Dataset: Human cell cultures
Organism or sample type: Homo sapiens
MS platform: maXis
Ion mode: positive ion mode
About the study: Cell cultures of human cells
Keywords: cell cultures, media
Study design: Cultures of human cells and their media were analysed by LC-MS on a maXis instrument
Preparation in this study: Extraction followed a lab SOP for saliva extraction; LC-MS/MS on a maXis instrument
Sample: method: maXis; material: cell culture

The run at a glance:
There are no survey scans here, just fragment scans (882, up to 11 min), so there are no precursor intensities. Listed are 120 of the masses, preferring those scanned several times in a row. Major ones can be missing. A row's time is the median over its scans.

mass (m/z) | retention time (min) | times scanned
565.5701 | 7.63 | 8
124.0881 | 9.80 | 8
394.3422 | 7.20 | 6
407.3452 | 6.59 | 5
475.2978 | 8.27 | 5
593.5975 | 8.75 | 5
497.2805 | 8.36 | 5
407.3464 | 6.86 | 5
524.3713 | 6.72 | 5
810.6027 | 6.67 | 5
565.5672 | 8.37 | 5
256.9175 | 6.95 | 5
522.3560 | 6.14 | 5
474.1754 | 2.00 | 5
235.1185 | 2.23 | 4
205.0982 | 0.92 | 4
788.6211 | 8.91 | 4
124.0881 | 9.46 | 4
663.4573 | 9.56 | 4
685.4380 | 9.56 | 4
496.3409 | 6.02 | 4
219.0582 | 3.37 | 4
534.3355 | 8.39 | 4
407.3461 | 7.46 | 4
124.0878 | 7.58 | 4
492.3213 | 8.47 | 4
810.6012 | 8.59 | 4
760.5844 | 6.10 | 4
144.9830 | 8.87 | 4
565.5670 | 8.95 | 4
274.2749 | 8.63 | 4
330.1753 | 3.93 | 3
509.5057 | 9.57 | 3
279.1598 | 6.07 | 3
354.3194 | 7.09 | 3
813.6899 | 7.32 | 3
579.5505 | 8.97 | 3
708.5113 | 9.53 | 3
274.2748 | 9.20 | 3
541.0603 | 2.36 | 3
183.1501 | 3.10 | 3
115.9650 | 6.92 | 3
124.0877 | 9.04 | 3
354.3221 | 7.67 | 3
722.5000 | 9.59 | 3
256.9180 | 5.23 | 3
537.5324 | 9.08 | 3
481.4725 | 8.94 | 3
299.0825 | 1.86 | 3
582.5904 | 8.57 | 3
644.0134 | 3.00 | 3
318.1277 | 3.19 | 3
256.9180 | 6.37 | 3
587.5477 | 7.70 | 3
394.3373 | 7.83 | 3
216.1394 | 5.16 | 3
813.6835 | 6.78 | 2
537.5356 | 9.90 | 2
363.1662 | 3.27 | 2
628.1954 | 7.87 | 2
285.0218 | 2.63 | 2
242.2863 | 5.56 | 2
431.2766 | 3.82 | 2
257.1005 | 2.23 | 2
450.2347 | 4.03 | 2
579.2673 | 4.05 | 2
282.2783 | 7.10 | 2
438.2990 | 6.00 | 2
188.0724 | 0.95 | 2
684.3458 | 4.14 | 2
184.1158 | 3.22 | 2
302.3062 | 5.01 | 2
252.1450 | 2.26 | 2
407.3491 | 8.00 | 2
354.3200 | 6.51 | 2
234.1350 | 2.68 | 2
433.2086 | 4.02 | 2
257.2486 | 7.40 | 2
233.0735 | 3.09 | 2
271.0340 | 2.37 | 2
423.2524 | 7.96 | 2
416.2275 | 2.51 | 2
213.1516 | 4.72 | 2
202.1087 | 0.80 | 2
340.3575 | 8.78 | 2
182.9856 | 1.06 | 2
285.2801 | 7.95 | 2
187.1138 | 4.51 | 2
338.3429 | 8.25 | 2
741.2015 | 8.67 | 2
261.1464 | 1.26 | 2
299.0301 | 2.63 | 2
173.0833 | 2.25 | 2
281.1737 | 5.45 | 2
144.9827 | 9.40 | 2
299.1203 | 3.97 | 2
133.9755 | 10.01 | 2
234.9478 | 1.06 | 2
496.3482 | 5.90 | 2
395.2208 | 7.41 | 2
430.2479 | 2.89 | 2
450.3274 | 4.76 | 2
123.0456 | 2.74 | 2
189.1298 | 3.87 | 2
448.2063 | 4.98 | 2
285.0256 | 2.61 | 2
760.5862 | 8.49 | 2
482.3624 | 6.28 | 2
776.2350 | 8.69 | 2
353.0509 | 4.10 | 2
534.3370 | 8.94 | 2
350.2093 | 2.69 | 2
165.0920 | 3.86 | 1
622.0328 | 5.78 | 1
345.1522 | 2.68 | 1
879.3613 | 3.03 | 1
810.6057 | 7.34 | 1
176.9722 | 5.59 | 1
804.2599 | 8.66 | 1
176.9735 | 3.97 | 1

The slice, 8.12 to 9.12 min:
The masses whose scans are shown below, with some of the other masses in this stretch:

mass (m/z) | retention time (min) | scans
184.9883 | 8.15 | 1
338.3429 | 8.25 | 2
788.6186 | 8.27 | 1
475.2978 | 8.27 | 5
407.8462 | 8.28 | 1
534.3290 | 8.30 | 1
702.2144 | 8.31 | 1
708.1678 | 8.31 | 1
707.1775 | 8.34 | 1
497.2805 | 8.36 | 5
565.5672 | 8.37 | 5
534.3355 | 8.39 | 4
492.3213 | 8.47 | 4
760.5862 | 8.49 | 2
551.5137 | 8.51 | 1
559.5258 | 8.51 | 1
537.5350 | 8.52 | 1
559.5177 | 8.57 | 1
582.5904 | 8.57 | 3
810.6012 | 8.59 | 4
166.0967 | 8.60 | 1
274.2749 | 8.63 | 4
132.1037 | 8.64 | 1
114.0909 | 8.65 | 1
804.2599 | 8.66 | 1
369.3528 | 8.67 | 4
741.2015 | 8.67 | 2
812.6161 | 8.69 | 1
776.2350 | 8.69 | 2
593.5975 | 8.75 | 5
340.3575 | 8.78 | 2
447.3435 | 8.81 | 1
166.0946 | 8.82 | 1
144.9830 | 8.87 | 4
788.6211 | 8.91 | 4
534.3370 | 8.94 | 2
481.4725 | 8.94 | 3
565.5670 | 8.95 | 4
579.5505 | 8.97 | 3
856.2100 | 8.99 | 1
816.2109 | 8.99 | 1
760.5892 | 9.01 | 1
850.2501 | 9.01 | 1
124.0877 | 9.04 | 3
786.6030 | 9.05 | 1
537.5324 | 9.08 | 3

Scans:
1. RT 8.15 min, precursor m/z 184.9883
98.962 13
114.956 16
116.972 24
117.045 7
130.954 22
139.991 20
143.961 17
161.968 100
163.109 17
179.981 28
Likely inorganic or metal-containing ion. This scan alone may not settle the call.

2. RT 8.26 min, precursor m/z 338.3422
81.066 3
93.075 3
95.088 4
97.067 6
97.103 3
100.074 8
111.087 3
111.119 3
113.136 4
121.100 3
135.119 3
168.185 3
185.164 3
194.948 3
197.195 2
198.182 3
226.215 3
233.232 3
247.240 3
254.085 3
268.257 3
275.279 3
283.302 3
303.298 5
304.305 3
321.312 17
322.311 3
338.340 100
Best ion formula, uncertain: C22H44NO+. This scan alone may not settle the call.

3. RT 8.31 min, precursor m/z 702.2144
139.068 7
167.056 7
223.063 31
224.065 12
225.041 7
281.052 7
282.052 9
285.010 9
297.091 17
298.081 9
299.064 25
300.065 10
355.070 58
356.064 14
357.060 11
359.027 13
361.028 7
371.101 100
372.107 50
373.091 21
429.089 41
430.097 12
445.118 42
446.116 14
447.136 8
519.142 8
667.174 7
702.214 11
Likely siloxane background ion.

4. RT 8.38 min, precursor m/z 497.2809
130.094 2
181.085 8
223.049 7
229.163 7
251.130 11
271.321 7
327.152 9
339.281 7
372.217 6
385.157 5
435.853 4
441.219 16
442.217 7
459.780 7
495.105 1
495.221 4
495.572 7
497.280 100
The ion is C28H43NaO4P+. Another ion of the same compound would help confirm this.

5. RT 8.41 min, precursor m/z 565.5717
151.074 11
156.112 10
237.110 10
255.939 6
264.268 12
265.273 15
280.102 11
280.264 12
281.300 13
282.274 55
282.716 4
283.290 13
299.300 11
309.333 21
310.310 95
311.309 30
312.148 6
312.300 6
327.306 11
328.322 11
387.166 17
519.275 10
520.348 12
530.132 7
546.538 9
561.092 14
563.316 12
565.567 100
The ion is C36H73N2O2+. This scan alone may not settle the call.

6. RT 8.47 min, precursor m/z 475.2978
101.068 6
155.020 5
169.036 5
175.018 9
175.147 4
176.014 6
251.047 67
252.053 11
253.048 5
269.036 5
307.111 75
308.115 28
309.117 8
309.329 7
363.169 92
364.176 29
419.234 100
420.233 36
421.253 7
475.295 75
C28H44O4P+; most likely C28H43O4P as [M+H]+. No structure assigned. This scan alone may not settle the call.
Chance of each structure for C28H43O4P [M+H]+: bis(2,4-ditert-butylphenyl) hydrogen phosphate, CC(C)(C)c1ccc(OP(=O)(O)Oc2ccc(C(C)(C)C)cc2C(C)(C)C)c(C(C)(C)C)c1 (39%); none of these (61%)

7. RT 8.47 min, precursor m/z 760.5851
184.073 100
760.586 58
C42H83NO8P+; most likely C42H82NO8P as [M+H]+. No structure assigned. Class: Glycerophospholipids.

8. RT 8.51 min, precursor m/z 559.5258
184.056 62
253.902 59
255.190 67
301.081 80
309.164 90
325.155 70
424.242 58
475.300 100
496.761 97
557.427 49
The ion is C34H68N2NaO2+. Another ion of the same compound would help confirm this.

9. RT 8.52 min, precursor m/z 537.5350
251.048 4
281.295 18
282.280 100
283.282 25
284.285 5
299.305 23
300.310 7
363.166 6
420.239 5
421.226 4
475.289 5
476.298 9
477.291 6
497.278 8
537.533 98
Tentatively N-[2-(hexadecanoylamino)ethyl]hexadecanamide, CCCCCCCCCCCCCCCC(=O)NCCNC(=O)CCCCCCCCCCCCCCC or a related isomer (C34H68N2O2, [M+H]+). Class: Fatty Acyls. This scan alone may not settle the call.

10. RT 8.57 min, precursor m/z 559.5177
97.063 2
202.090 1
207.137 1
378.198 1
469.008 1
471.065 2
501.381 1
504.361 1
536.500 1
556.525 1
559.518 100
Comes out with scan 9, and together they fit one molecule, C34H68N2O2, as [M+H]+ there and [M+Na]+ here. The ion is then C34H68N2NaO2+.

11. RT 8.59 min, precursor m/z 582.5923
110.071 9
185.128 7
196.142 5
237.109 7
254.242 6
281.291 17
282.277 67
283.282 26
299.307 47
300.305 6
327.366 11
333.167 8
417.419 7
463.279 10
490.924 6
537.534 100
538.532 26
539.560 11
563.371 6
Tentatively N-[2-(hexadecanoylamino)ethyl]octadecanamide, CCCCCCCCCCCCCCCCCC(=O)NCCNC(=O)CCCCCCCCCCCCCCC or a related isomer (C36H72N2O2, [M+NH4]+). This scan alone may not settle the call.

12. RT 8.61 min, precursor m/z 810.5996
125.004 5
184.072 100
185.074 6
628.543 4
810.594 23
C46H85NO8P+; most likely C46H84NO8P as [M+H]+. No structure assigned. Class: Glycerophospholipids.

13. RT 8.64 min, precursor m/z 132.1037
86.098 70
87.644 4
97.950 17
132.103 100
Best ion formula, uncertain: C6H14NO2+. This scan alone may not settle the call.
Chance of each structure for C6H13NO2 [M+H]+: Isoleucine, CCC(C)C(N)C(=O)O (10%); Leucine, CC(C)CC(N)C(=O)O (4%); none of these (86%)

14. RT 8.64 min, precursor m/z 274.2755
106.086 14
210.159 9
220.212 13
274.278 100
Best ion formula, uncertain: C16H36NO2+.

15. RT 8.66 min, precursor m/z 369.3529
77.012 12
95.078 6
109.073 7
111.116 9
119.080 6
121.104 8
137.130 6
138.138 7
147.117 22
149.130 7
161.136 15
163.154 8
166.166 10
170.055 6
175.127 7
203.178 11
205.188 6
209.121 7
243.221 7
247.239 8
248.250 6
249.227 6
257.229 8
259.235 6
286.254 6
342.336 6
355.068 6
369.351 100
Best ion formula, uncertain: C27H45+. This scan alone may not settle the call.

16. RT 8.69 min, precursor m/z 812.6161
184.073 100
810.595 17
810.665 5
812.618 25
Probably PC 38:4, C46H84NO8P, as [M+H]+. The selected precursor is its M+2 isotope peak.

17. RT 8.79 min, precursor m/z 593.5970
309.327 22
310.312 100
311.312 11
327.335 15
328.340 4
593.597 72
Likely CCCCCCCCCCCCCCCCCC(=O)NCCNC(=O)CCCCCCCCCCCCCCCCC or a close isomer (C38H76N2O2, [M+H]+). Class: Fatty Acyls.

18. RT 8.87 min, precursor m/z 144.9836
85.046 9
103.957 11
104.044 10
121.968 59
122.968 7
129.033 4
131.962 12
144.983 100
Best ion formula, uncertain: C5H2N2NaS+. This scan alone may not settle the call.

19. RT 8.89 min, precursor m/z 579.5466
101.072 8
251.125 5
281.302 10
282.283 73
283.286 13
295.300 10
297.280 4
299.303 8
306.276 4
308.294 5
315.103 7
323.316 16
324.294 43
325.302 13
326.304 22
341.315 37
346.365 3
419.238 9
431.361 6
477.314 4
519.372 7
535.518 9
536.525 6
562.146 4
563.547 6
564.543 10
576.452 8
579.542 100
Tentative formulas, best first: C36H71N2O3+, score 0.11.

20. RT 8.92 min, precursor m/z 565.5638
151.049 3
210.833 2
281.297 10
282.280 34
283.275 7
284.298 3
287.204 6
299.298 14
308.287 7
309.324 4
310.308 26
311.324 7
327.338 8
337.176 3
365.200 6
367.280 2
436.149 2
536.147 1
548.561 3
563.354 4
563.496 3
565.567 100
Tentatively N-[2-(hexadecanoylamino)ethyl]octadecanamide, CCCCCCCCCCCCCCCCCC(=O)NCCNC(=O)CCCCCCCCCCCCCCC or a related isomer (C36H72N2O2, [M+H]+). This scan alone may not settle the call.

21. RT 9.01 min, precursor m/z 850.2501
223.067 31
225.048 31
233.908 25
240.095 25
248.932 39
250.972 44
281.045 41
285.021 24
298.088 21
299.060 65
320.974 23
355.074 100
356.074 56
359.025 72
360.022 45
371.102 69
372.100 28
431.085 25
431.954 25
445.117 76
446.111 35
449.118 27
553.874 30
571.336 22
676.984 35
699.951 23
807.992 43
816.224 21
Likely siloxane background ion. This scan alone may not settle the call.

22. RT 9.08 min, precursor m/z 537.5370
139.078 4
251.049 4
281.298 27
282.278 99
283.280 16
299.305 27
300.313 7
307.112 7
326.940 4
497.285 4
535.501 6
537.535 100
Tentatively N-[2-(hexadecanoylamino)ethyl]hexadecanamide, CCCCCCCCCCCCCCCC(=O)NCCNC(=O)CCCCCCCCCCCCCCC or a related isomer (C34H68N2O2, [M+H]+). Class: Fatty Acyls.

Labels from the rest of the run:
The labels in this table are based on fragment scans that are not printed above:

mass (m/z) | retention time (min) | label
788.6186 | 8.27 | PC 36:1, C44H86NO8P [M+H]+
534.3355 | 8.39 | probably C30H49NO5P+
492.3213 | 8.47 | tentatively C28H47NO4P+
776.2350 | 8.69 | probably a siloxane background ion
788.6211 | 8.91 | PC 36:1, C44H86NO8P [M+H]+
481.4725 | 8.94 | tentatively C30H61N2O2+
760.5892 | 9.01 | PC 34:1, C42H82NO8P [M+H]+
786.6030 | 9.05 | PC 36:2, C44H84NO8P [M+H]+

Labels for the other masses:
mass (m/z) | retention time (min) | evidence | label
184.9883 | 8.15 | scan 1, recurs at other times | probably an inorganic or metal-containing ion (perhaps background, or a peak's tail)
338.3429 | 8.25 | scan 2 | tentatively C22H44NO+
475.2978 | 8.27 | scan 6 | probably C28H43O4P [M+H]+
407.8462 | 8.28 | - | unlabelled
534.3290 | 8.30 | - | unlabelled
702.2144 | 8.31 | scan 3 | probably a siloxane background ion
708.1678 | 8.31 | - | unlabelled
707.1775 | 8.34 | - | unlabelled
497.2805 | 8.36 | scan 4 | probably C28H43NaO4P+
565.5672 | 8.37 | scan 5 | probably C36H73N2O2+
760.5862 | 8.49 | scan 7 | probably C42H82NO8P [M+H]+
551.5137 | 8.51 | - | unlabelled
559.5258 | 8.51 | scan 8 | probably C34H68N2NaO2+
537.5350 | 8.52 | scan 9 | tentatively N-[2-(hexadecanoylamino)ethyl]hexadecanamide or an isomer, C34H68N2O2 [M+H]+, usually a lab contaminant
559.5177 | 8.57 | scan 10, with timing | probably [M+Na]+ of the molecule that gives 537.5350 (tentatively N-[2-(hexadecanoylamino)ethyl]hexadecanamide or an isomer), usually a lab contaminant
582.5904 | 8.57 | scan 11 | tentatively N-[2-(hexadecanoylamino)ethyl]octadecanamide or an isomer, C36H72N2O2 [M+NH4]+, usually a lab contaminant
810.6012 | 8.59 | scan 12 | probably C46H84NO8P [M+H]+
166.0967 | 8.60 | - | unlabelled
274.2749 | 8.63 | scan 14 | tentatively C16H36NO2+
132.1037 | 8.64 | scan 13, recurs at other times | tentatively C6H14NO2+ (perhaps background, or a peak's tail)
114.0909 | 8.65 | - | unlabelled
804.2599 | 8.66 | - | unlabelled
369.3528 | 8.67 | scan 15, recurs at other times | tentatively C27H45+ (perhaps background, or a peak's tail)
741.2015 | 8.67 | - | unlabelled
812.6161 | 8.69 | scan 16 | perhaps an isotope peak of C46H85NO8P+
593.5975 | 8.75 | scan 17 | likely CCCCCCCCCCCCCCCCCC(=O)NCCNC(=O)CCCCCCCCCCCCCCCCC or an isomer, C38H76N2O2 [M+H]+, usually a lab contaminant
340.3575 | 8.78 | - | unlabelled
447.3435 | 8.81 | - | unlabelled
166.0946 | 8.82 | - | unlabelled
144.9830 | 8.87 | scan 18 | tentatively C5H2N2NaS+
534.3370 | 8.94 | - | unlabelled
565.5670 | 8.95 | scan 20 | tentatively N-[2-(hexadecanoylamino)ethyl]octadecanamide or an isomer, C36H72N2O2 [M+H]+, usually a lab contaminant
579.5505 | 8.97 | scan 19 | unlabelled
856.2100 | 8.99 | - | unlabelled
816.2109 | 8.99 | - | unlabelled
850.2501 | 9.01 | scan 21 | probably a siloxane background ion
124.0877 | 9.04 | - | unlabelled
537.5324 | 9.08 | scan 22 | tentatively N-[2-(hexadecanoylamino)ethyl]hexadecanamide or an isomer, C34H68N2O2 [M+H]+, usually a lab contaminant

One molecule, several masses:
- At 8.52 min, 2 masses probably come from one molecule, tentatively N-[2-(hexadecanoylamino)ethyl]hexadecanamide or an isomer (C34H68N2O2), usually a lab contaminant: 537.5350 [M+H]+ and 559.5177 [M+Na]+.